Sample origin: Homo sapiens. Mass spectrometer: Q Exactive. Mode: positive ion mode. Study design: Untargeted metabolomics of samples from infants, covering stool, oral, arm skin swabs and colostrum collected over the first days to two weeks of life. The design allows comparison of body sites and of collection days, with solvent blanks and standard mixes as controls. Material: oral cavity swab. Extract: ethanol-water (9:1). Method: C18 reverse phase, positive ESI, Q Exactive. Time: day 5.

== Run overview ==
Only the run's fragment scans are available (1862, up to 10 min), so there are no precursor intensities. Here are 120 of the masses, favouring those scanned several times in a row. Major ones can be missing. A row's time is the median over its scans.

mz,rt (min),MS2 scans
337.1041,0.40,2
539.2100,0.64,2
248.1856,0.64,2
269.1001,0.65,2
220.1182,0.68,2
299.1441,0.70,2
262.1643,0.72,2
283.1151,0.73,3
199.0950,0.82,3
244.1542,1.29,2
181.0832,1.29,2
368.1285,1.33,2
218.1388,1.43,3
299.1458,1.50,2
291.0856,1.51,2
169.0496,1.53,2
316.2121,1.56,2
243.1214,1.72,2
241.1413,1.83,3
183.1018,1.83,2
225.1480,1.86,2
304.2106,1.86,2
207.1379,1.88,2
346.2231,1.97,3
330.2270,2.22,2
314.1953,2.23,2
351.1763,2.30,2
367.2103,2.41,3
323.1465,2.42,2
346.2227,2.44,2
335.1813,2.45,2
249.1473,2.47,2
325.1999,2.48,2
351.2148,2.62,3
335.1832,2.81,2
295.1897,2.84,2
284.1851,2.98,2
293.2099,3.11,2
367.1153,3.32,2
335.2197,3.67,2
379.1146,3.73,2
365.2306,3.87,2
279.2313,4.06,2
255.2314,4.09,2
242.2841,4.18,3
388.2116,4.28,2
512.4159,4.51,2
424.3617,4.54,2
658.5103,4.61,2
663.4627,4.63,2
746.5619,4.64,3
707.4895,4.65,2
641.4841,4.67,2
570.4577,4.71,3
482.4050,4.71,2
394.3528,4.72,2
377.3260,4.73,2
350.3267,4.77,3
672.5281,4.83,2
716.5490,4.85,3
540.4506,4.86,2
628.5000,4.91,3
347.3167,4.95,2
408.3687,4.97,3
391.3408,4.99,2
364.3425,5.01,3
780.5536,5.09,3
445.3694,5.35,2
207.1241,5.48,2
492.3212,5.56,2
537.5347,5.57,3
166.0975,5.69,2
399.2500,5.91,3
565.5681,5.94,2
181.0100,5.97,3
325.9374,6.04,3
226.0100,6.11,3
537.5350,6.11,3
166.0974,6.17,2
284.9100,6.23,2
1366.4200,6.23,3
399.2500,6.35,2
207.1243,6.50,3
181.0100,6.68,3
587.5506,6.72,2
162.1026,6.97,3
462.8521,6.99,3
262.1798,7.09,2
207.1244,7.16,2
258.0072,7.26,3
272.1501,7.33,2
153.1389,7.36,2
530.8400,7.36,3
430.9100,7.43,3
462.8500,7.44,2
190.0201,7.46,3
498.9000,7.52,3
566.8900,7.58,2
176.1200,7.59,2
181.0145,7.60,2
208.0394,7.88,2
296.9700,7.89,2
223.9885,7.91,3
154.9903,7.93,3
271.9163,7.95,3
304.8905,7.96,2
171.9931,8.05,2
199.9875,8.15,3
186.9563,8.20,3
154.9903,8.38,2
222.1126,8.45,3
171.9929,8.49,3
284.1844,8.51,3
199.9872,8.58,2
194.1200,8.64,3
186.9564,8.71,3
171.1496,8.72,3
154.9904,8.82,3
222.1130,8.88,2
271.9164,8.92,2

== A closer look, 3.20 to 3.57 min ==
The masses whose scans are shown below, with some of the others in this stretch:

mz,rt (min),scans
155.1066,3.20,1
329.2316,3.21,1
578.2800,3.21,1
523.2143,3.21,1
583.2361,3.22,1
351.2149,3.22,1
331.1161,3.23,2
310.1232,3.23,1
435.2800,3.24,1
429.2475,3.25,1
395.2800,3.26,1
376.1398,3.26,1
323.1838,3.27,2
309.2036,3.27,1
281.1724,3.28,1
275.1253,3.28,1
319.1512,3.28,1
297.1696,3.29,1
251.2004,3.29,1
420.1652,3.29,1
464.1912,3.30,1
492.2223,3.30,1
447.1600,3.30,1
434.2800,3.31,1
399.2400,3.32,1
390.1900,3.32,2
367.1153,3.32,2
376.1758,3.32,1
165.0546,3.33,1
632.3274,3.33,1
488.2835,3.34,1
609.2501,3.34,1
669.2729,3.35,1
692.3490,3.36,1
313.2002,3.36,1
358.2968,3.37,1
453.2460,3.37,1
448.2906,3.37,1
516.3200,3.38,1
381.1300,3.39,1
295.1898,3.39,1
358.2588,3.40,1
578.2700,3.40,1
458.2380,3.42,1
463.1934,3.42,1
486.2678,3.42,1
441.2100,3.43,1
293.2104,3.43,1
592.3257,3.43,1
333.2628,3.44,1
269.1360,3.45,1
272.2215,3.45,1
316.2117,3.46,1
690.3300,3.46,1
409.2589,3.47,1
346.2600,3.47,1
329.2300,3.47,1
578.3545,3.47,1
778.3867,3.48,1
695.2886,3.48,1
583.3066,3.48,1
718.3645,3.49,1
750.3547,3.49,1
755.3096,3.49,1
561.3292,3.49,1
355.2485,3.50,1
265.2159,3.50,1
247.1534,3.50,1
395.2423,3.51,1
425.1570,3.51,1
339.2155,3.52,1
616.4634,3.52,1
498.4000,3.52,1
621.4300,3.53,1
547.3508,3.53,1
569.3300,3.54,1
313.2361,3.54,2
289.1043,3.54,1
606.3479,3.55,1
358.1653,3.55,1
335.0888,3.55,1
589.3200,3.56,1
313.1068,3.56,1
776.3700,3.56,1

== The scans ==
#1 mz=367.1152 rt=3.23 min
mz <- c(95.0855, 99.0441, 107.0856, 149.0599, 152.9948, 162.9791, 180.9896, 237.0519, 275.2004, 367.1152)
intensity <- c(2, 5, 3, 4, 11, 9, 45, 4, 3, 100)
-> Best ion formula, uncertain: C19H20NaO6+. This scan alone may not settle the call.
Assigned peaks:
- 367.1152 = C19H20NaO6+ (precursor)
- 237.0519 = C13H10NaO3+ (loss of C6H10O3)
- 149.0599 = C9H9O2+
- 107.0856 = C8H11+
- 99.0441 = C5H7O2+
- 95.0855 = C7H11+

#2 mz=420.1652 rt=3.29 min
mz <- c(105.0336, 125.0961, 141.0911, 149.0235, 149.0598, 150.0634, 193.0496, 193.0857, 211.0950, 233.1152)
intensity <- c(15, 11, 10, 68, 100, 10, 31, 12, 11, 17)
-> Best ion formula, uncertain: C21H26NO8+.
Assigned peaks:
- 211.0950 = C11H15O4+
- 193.0857 = C11H13O3+
- 193.0496 = C10H9O4+
- 149.0598 = C9H9O2+
- 149.0235 = C8H5O3+
- 141.0911 = C8H13O2+
- 125.0961 = C8H13O+
- 105.0336 = C7H5O+

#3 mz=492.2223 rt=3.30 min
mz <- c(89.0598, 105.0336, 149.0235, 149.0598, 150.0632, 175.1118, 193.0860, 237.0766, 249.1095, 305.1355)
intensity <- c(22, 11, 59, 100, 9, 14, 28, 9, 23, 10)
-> Ion C25H34NO9+, likely [M+NH4]+ of C25H30O9; structure open.
Assigned peaks:
- 237.0766 = C12H13O5+
- 193.0860 = C11H13O3+
- 175.1118 = C12H15O+
- 149.0598 = C9H9O2+
- 149.0235 = C8H5O3+
- 105.0336 = C7H5O+
- 89.0598 = C4H9O2+

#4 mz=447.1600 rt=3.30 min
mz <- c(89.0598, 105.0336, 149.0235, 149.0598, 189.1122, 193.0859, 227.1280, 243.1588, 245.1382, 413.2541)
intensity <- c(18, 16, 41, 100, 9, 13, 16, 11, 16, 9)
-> Ranked ion formulas (unconfirmed): C18H27N2O11+ 0.23. Fragments with one fitting formula: 89.0598 C4H9O2+.

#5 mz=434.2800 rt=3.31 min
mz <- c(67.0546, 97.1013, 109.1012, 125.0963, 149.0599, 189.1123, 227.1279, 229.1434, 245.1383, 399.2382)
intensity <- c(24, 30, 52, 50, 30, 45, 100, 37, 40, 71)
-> Fragments with one fitting formula: 109.1012 C8H13+, 97.1013 C7H13+, 67.0546 C5H7+.

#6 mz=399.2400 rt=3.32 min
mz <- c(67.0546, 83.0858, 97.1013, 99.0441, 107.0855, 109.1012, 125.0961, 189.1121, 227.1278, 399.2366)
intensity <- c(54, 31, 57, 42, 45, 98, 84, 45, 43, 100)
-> Best ion formula, uncertain: C21H35O7+. This scan alone may not settle the call.
Assigned peaks:
- 399.2366 = C21H35O7+ (precursor)
- 227.1278 = C12H19O4+ (loss of C9H16O3)
- 189.1121 = C9H17O4+
- 125.0961 = C8H13O+
- 109.1012 = C8H13+
- 107.0855 = C8H11+
- 99.0441 = C5H7O2+
- 97.1013 = C7H13+
- 83.0858 = C6H11+
- 67.0546 = C5H7+

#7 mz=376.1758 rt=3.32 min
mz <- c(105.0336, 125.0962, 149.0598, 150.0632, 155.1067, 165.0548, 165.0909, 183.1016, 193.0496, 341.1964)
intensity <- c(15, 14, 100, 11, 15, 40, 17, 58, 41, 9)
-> Best ion formula, uncertain: C20H26NO6+. This scan alone may not settle the call.
Assigned peaks:
- 193.0496 = C10H9O4+ (loss of C10H17NO2)
- 183.1016 = C10H15O3+ (loss of C10H11NO3)
- 165.0909 = C10H13O2+
- 165.0548 = C9H9O3+
- 155.1067 = C9H15O2+
- 149.0598 = C9H9O2+
- 125.0962 = C8H13O+
- 105.0336 = C7H5O+

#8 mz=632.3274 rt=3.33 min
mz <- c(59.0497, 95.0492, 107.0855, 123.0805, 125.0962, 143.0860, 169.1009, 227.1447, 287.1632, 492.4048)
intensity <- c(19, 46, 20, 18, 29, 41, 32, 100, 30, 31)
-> Ion C30H50NO13+, likely [M+NH4]+ of C30H46O13; structure open.
Assigned peaks:
- 287.1632 = C18H23O3+
- 227.1447 = C16H19O+
- 169.1009 = C13H13+
- 143.0860 = C11H11+
- 125.0962 = C8H13O+
- 123.0805 = C8H11O+
- 107.0855 = C8H11+
- 95.0492 = C6H7O+
- 59.0497 = C3H7O+

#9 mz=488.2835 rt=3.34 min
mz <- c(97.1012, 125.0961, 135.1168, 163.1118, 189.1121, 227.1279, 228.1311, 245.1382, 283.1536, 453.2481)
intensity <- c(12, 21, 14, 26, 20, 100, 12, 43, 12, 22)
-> Best ion formula, uncertain: C24H42NO9+. Another ion of the same compound would help confirm this.
Assigned peaks:
- 453.2481 = C24H37O8+ (loss of H2O + NH3)
- 283.1536 = C15H23O5+
- 245.1382 = C12H21O5+
- 227.1279 = C12H19O4+
- 189.1121 = C9H17O4+
- 163.1118 = C11H15O+
- 135.1168 = C10H15+
- 125.0961 = C8H13O+
- 97.1012 = C7H13+

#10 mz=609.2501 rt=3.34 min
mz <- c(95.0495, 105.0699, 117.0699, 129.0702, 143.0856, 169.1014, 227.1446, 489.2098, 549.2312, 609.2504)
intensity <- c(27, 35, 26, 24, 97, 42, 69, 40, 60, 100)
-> Ion C28H42NaO13+, likely [M+Na]+ of C28H42O13; structure open.
Assigned peaks:
- 609.2504 = C28H42NaO13+ (precursor)
- 549.2312 = C26H38NaO11+ (loss of C2H4O2)
- 227.1446 = C16H19O+
- 169.1014 = C13H13+
- 143.0856 = C11H11+
- 129.0702 = C10H9+
- 117.0699 = C9H9+
- 105.0699 = C8H9+
- 95.0495 = C6H7O+

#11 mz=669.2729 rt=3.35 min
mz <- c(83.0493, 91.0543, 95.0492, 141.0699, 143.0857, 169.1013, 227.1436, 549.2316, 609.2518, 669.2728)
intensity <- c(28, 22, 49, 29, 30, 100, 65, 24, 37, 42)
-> Ion C30H46NaO15+, likely [M+Na]+ of C30H46O15; structure open. Another ion of the same compound would help confirm this.
Assigned peaks:
- 669.2728 = C30H46NaO15+ (precursor)
- 609.2518 = C28H42NaO13+ (loss of C2H4O2)
- 227.1436 = C16H19O+
- 169.1013 = C13H13+
- 143.0857 = C11H11+
- 141.0699 = C11H9+
- 95.0492 = C6H7O+
- 91.0543 = C7H7+
- 83.0493 = C5H7O+

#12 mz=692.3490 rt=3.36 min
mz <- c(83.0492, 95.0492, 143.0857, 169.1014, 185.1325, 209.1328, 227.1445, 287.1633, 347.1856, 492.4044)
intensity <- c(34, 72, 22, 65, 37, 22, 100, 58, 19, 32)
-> Ranked ion formulas (unconfirmed): C32H54NO15+ 0.15. Fragments with one fitting formula: 169.1014 C13H13+, 143.0857 C11H11+.

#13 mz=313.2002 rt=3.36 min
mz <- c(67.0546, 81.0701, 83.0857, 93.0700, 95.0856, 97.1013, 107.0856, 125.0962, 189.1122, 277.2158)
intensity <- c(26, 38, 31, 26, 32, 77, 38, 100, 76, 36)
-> Best ion formula, uncertain: C17H29O5+.
Assigned peaks:
- 189.1122 = C9H17O4+ (loss of C8H12O)
- 125.0962 = C8H13O+ (loss of C9H16O4)
- 107.0856 = C8H11+
- 97.1013 = C7H13+
- 95.0856 = C7H11+
- 93.0700 = C7H9+
- 83.0857 = C6H11+
- 81.0701 = C6H9+
- 67.0546 = C5H7+

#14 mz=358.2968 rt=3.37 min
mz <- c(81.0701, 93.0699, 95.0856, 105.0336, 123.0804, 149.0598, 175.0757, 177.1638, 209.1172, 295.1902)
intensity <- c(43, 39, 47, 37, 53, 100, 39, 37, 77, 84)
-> Best ion formula, uncertain: C20H40NO4+. This scan alone may not settle the call.
Assigned peaks:
- 177.1638 = C13H21+
- 149.0598 = C9H9O2+
- 123.0804 = C8H11O+
- 105.0336 = C7H5O+
- 95.0856 = C7H11+
- 93.0699 = C7H9+
- 81.0701 = C6H9+

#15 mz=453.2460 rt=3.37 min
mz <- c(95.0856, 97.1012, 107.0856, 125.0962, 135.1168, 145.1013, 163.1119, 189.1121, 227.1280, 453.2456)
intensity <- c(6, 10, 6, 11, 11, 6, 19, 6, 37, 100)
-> Best ion formula, uncertain: C24H37O8+. Another ion of the same compound would help confirm this.
Assigned peaks:
- 453.2456 = C24H37O8+ (precursor)
- 227.1280 = C12H19O4+
- 189.1121 = C9H17O4+
- 163.1119 = C11H15O+
- 145.1013 = C11H13+
- 135.1168 = C10H15+
- 125.0962 = C8H13O+
- 107.0856 = C8H11+
- 97.1012 = C7H13+
- 95.0856 = C7H11+

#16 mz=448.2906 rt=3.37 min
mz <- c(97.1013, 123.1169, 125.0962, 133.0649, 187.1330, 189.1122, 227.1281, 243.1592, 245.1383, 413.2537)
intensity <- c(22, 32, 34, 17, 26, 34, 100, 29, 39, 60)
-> Best ion formula, uncertain: C22H42NO8+.
Assigned peaks:
- 413.2537 = C22H37O7+ (loss of H2O + NH3)
- 245.1383 = C12H21O5+
- 243.1592 = C13H23O4+
- 227.1281 = C12H19O4+
- 189.1122 = C9H17O4+
- 187.1330 = C10H19O3+
- 133.0649 = C9H9O+
- 125.0962 = C8H13O+
- 123.1169 = C9H15+
- 97.1013 = C7H13+

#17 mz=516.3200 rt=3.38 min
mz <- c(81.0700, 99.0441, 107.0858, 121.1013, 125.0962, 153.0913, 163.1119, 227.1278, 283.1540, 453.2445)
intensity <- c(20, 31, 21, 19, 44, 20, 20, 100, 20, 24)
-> Best ion formula, uncertain: C26H46NO9+.
Assigned peaks:
- 283.1540 = C15H23O5+
- 227.1278 = C12H19O4+
- 163.1119 = C11H15O+
- 153.0913 = C9H13O2+
- 125.0962 = C8H13O+
- 121.1013 = C9H13+
- 107.0858 = C8H11+
- 99.0441 = C5H7O2+
- 81.0700 = C6H9+
Ranked candidates for C26H42O9 [M+NH4]+:
- Pseudomonic acid D, CC(=CC(=O)OCCCCC=CCCC(=O)O)CC1OCC(CC2OC2C(C)C(C)O)C(O)C1O, p=0.43
- something else, p=0.57

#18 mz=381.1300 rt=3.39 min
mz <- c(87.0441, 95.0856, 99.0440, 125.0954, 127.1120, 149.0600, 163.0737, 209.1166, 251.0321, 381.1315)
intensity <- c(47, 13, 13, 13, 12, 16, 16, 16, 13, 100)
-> Fragments with one fitting formula: 95.0856 C7H11+, 87.0441 C4H7O2+.

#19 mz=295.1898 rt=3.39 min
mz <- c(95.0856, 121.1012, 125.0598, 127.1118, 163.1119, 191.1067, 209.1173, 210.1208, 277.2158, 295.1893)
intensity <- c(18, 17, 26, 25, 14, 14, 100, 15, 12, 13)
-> Ion C17H27O4+, likely [M+H]+ of C17H26O4; structure open.
Assigned peaks:
- 295.1893 = C17H27O4+ (precursor)
- 209.1173 = C12H17O3+ (loss of C5H10O)
- 191.1067 = C12H15O2+ (loss of C5H12O2)
- 163.1119 = C11H15O+ (loss of C6H12O3)
- 127.1118 = C8H15O+ (loss of C9H12O3)
- 125.0598 = C7H9O2+ (loss of C10H18O2)
- 121.1012 = C9H13+ (loss of C8H14O4)
- 95.0856 = C7H11+

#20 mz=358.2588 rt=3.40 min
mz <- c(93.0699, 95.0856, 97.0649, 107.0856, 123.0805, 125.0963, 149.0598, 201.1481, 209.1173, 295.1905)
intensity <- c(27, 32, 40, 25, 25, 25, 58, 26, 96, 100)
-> Ion C19H36NO5+, likely [M+NH4]+ of C19H32O5; structure open.
Assigned peaks:
- 295.1905 = C17H27O4+
- 201.1481 = C11H21O3+ (loss of C8H15NO2)
- 149.0598 = C9H9O2+
- 125.0963 = C8H13O+
- 123.0805 = C8H11O+
- 107.0856 = C8H11+
- 97.0649 = C6H9O+
- 95.0856 = C7H11+
- 93.0699 = C7H9+

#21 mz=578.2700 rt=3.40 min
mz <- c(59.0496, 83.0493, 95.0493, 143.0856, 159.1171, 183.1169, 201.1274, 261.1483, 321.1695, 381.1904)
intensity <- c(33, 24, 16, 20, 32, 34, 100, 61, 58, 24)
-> Fragments with one fitting formula: 159.1171 C12H15+, 143.0856 C11H11+, 59.0496 C3H7O+.

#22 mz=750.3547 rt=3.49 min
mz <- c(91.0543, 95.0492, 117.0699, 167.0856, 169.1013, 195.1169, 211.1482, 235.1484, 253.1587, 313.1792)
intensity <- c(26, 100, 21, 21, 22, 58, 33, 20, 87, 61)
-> Ion C34H56NO17+, likely [M+NH4]+ of C34H52O17; structure open.
Assigned peaks:
- 313.1792 = C20H25O3+
- 253.1587 = C18H21O+
- 235.1484 = C18H19+
- 211.1482 = C16H19+
- 195.1169 = C15H15+
- 169.1013 = C13H13+
- 167.0856 = C13H11+
- 117.0699 = C9H9+
- 95.0492 = C6H7O+
- 91.0543 = C7H7+

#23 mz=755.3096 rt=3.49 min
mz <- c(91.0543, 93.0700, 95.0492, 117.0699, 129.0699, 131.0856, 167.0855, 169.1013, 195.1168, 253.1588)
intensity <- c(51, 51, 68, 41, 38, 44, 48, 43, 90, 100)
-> Comes out with scan 22, and the two masses fit one molecule, C34H52O17, as [M+NH4]+ there and [M+Na]+ here. That would make the ion C34H52NaO17+.
Assigned peaks:
- 253.1588 = C18H21O+
- 195.1168 = C15H15+
- 169.1013 = C13H13+
- 167.0855 = C13H11+
- 131.0856 = C10H11+
- 129.0699 = C10H9+
- 117.0699 = C9H9+
- 95.0492 = C6H7O+
- 93.0700 = C7H9+
- 91.0543 = C7H7+

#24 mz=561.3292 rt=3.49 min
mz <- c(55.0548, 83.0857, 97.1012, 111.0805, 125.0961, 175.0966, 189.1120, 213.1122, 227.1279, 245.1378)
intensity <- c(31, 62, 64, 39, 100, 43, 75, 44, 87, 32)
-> Best ion formula, uncertain: C28H49O11+.
Assigned peaks:
- 245.1378 = C12H21O5+
- 227.1279 = C12H19O4+
- 213.1122 = C11H17O4+
- 189.1120 = C9H17O4+
- 175.0966 = C8H15O4+
- 125.0961 = C8H13O+
- 111.0805 = C7H11O+
- 97.1012 = C7H13+
- 83.0857 = C6H11+
- 55.0548 = C4H7+

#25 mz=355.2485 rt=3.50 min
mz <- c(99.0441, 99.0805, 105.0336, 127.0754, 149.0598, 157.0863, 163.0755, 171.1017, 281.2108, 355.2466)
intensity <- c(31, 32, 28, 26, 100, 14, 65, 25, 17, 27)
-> Best ion formula, uncertain: C20H35O5+. This scan alone may not settle the call.
Assigned peaks:
- 355.2466 = C20H35O5+ (precursor)
- 281.2108 = C17H29O3+ (loss of C3H6O2)
- 171.1017 = C9H15O3+ (loss of C11H20O2)
- 163.0755 = C10H11O2+
- 157.0863 = C8H13O3+ (loss of C12H22O2)
- 149.0598 = C9H9O2+
- 127.0754 = C7H11O2+
- 105.0336 = C7H5O+
- 99.0805 = C6H11O+
- 99.0441 = C5H7O2+

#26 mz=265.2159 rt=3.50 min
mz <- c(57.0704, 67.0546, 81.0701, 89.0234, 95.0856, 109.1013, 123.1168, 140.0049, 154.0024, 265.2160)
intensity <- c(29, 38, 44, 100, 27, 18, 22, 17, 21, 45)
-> Composition C17H29O2+; not identified further. This scan alone may not settle the call.
Assigned peaks:
- 265.2160 = C17H29O2+ (precursor)
- 123.1168 = C9H15+ (loss of C8H14O2)
- 109.1013 = C8H13+ (loss of C9H16O2)
- 95.0856 = C7H11+ (loss of C10H18O2)
- 81.0701 = C6H9+ (loss of C11H20O2)
- 67.0546 = C5H7+ (loss of C12H22O2)
- 57.0704 = C4H9+

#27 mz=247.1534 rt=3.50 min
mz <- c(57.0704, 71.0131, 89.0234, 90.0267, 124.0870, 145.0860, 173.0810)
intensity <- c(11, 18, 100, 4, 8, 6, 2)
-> Tentatively dibutyl (s)-malate, CCCCOC(=O)CC(O)C(=O)OCCCC (C12H22O5, [M+H]+). Class: Hydroxy acids and derivatives.
Assigned peaks:
- 145.0860 = C7H13O3+ (loss of C5H10O2)
- 89.0234 = C3H5O3+ (loss of C9H18O2)
- 71.0131 = C3H3O2+ (loss of C9H20O3)
- 57.0704 = C4H9+ (loss of C8H14O5)
Ranked candidates for C12H22O5 [M+H]+:
- dibutyl (s)-malate, CCCCOC(=O)CC(O)C(=O)OCCCC, p=0.67
- something else, p=0.33

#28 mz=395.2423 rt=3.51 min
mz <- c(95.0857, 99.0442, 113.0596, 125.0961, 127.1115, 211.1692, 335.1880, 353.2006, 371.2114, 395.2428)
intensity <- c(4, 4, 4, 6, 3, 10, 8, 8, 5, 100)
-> Best ion formula, uncertain: C22H35O6+. The call may need more than this one scan.
Assigned peaks:
- 395.2428 = C22H35O6+ (precursor)
- 335.1880 = C19H27O5+ (loss of C3H8O)
- 211.1692 = C13H23O2+ (loss of C9H12O4)
- 127.1115 = C8H15O+
- 125.0961 = C8H13O+
- 113.0596 = C6H9O2+
- 99.0442 = C5H7O2+
- 95.0857 = C7H11+

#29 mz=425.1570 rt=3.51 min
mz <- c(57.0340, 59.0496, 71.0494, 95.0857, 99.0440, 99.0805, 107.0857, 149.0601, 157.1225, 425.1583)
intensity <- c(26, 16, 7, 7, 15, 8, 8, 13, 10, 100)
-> Best ion formula, uncertain: C22H26NaO7+. Another ion of the same compound would help confirm this.
Assigned peaks:
- 425.1583 = C22H26NaO7+ (precursor)
- 157.1225 = C9H17O2+
- 149.0601 = C9H9O2+
- 107.0857 = C8H11+
- 99.0805 = C6H11O+
- 99.0440 = C5H7O2+
- 95.0857 = C7H11+
- 71.0494 = C4H7O+
- 59.0496 = C3H7O+
- 57.0340 = C3H5O+

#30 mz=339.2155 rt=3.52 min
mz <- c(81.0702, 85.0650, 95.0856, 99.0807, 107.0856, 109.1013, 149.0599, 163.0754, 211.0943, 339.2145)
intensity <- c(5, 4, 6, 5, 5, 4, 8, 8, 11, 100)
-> Ion C19H31O5+, likely [M+H]+ of C19H30O5; structure open. This scan alone may not settle the call.
Assigned peaks:
- 339.2145 = C19H31O5+ (precursor)
- 163.0754 = C10H11O2+ (loss of C9H20O3)
- 149.0599 = C9H9O2+ (loss of C10H22O3)
- 109.1013 = C8H13+
- 107.0856 = C8H11+
- 99.0807 = C6H11O+
- 95.0856 = C7H11+
- 85.0650 = C5H9O+
- 81.0702 = C6H9+
Ranked candidates for C19H30O5 [M+H]+:
- idebenone, COC1=C(OC)C(=O)C(CCCCCCCCCCO)=C(C)C1=O, p=0.22
- something else, p=0.78

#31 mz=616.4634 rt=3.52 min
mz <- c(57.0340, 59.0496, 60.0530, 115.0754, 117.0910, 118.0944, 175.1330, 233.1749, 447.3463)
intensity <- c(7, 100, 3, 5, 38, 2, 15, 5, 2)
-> [M+NH4]+ of C30H62O11, probably PPG (10), CC(O)COC(C)COC(C)COC(C)COC(C)COC(C)COC(C)COC(C)COC(C)COC(C)CO. Class: Organooxygen compounds.
Assigned peaks:
- 233.1749 = C12H25O4+
- 175.1330 = C9H19O3+
- 117.0910 = C6H13O2+
- 115.0754 = C6H11O2+
- 59.0496 = C3H7O+
- 57.0340 = C3H5O+
Ranked candidates for C30H62O11 [M+NH4]+:
- PPG (10), CC(O)COC(C)COC(C)COC(C)COC(C)COC(C)COC(C)COC(C)COC(C)COC(C)CO, p=0.81
- CC(O)COC(C)COC(C)COC(C)COC(C)COCC(C)OCC(C)OCC(C)OCC(C)OCC(C)O, p=0.06
- something else, p=0.13

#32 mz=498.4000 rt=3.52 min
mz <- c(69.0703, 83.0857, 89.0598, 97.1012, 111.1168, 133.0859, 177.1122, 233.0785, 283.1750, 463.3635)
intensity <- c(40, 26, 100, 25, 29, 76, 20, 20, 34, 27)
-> Ion C25H56NO8+, likely [M+NH4]+ of C25H52O8; structure open.
Assigned peaks:
- 463.3635 = C25H51O7+ (loss of H2O + NH3)
- 283.1750 = C12H27O7+
- 177.1122 = C8H17O4+
- 133.0859 = C6H13O3+
- 111.1168 = C8H15+
- 97.1012 = C7H13+
- 89.0598 = C4H9O2+
- 83.0857 = C6H11+
- 69.0703 = C5H9+
Ranked candidates for C25H52O8 [M+NH4]+:
- CCCCCCCCCCCC(O)COCCOCCOCCOCCOCCOCCO (in silico), p=0.10
- CCCCCCCCCCCOCCOCCOCCOCCOCCOCCOCCO, p=0.04
- something else, p=0.86

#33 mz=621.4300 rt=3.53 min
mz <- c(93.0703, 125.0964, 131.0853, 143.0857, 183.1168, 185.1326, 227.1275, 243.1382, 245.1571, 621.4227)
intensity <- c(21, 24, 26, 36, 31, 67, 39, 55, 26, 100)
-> Fragments with one fitting formula: 143.0857 C11H11+, 131.0853 C10H11+, 93.0703 C7H9+.

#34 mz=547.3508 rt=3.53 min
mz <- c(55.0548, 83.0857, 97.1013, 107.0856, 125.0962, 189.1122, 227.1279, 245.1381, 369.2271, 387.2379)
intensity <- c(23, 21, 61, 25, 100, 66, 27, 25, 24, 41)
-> Best ion formula, uncertain: C28H51O10+. Another ion of the same compound would help confirm this.
Assigned peaks:
- 387.2379 = C20H35O7+ (loss of C8H16O3)
- 369.2271 = C20H33O6+ (loss of C8H18O4)
- 245.1381 = C12H21O5+
- 227.1279 = C12H19O4+
- 189.1122 = C9H17O4+
- 125.0962 = C8H13O+
- 107.0856 = C8H11+
- 97.1013 = C7H13+
- 83.0857 = C6H11+
- 55.0548 = C4H7+

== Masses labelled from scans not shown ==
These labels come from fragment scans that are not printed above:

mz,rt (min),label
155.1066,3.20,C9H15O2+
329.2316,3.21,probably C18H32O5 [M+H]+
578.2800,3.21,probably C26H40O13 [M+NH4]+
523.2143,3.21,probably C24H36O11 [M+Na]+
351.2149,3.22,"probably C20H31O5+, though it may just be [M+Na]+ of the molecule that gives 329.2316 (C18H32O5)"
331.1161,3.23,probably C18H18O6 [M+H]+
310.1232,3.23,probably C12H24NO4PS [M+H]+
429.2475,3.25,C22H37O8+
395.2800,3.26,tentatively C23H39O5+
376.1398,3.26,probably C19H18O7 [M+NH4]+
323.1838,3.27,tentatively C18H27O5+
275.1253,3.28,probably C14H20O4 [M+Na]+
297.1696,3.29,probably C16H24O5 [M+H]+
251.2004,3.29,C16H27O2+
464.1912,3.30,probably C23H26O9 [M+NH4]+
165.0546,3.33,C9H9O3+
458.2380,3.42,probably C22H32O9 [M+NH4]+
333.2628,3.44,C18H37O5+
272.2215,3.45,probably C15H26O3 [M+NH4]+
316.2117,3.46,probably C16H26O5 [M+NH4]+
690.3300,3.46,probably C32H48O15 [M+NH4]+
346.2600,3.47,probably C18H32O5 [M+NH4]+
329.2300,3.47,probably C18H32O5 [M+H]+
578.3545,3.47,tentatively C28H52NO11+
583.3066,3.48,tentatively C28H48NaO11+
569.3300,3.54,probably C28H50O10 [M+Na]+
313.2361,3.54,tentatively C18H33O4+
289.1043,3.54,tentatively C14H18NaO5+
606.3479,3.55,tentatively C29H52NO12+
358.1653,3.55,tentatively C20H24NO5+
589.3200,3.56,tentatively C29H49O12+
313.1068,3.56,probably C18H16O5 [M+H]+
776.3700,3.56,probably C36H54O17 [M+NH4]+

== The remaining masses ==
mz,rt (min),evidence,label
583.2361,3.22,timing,probably [M+Na]+ of the molecule that gives 578.2800 (C26H40O13)
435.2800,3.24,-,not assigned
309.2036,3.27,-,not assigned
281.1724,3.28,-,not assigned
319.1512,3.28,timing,probably [M+Na]+ of the molecule that gives 297.1696 (C16H24O5)
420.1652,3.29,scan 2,tentatively C21H26NO8+
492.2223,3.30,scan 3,probably C25H30O9 [M+NH4]+
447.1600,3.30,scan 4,not assigned
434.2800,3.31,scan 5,not assigned
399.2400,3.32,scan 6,tentatively C21H35O7+
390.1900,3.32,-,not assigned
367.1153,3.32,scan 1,tentatively C19H20NaO6+
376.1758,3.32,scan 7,tentatively C20H26NO6+
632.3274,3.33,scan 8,probably C30H46O13 [M+NH4]+
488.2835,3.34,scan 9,tentatively C24H42NO9+
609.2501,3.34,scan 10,probably C28H42O13 [M+Na]+
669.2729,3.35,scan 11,probably C30H46O15 [M+Na]+
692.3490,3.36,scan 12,not assigned
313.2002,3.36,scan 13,tentatively C17H29O5+
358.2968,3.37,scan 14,tentatively C20H40NO4+
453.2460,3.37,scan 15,tentatively C24H37O8+
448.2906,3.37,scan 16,tentatively C22H42NO8+
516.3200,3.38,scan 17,tentatively C26H46NO9+
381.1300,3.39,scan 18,not assigned
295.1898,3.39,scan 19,probably C17H26O4 [M+H]+
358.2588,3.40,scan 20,probably C19H32O5 [M+NH4]+
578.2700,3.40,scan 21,not assigned
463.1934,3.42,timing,probably [M+Na]+ of the molecule that gives 458.2380 (C22H32O9)
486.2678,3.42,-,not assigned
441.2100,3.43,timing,probably [M+H]+ of the molecule that gives 458.2380 (C22H32O9)
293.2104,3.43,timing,probably [M+H-2H2O]+ of the molecule that gives 329.2300 (C18H32O5)
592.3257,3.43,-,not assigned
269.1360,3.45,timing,"probably [M+Na]+ of the molecule that gives 247.1534 (tentatively dibutyl (s)-malate), usually a lab contaminant"
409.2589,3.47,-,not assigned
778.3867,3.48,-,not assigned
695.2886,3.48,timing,probably [M+Na]+ of the molecule that gives 690.3300 (C32H48O15)
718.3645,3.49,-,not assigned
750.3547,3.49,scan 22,probably C34H52O17 [M+NH4]+
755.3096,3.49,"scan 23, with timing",probably [M+Na]+ of the molecule that gives 750.3547 (C34H52O17)
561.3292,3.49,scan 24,tentatively C28H49O11+
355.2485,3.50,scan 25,tentatively C20H35O5+
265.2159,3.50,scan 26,probably C17H29O2+
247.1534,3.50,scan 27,"tentatively dibutyl (s)-malate, C12H22O5 [M+H]+, usually a lab contaminant"
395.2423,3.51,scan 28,tentatively C22H35O6+
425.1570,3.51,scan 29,tentatively C22H26NaO7+
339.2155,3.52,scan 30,probably C19H30O5 [M+H]+
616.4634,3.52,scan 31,"likely PPG (10), C30H62O11 [M+NH4]+, usually a lab contaminant"
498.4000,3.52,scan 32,probably C25H52O8 [M+NH4]+
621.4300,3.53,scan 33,not assigned
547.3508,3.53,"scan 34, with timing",probably [M+H]+ of the molecule that gives 569.3300 (C28H50O10)
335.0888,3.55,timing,probably [M+Na]+ of the molecule that gives 313.1068 (C18H16O5)

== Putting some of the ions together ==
- At 3.21 min, 2 masses probably come from one molecule, C26H40O13: 578.2800 [M+NH4]+ and 583.2361 [M+Na]+.
- At 3.29 min, 2 masses probably come from one molecule, C16H24O5: 297.1696 [M+H]+ and 319.1512 [M+Na]+.
- At 3.42 min, 3 masses probably come from one molecule, C22H32O9: 458.2380 [M+NH4]+, 441.2100 [M+H]+ and 463.1934 [M+Na]+.
- At 3.46 min, 2 masses probably come from one molecule, C32H48O15: 690.3300 [M+NH4]+ and 695.2886 [M+Na]+.
- At 3.47 min, 2 masses probably come from one molecule, C18H32O5: 329.2300 [M+H]+ and 293.2104 [M+H-2H2O]+.
- At 3.49 min, 2 masses probably come from one molecule, C34H52O17: 750.3547 [M+NH4]+ and 755.3096 [M+Na]+.
- At 3.50 min, 2 masses probably come from one molecule, tentatively dibutyl (s)-malate (C12H22O5), usually a lab contaminant: 247.1534 [M+H]+ and 269.1360 [M+Na]+.
- At 3.54 min, 2 masses probably come from one molecule, C28H50O10: 569.3300 [M+Na]+ and 547.3508 [M+H]+.
- At 3.56 min, 2 masses probably come from one molecule, C18H16O5: 313.1068 [M+H]+ and 335.0888 [M+Na]+.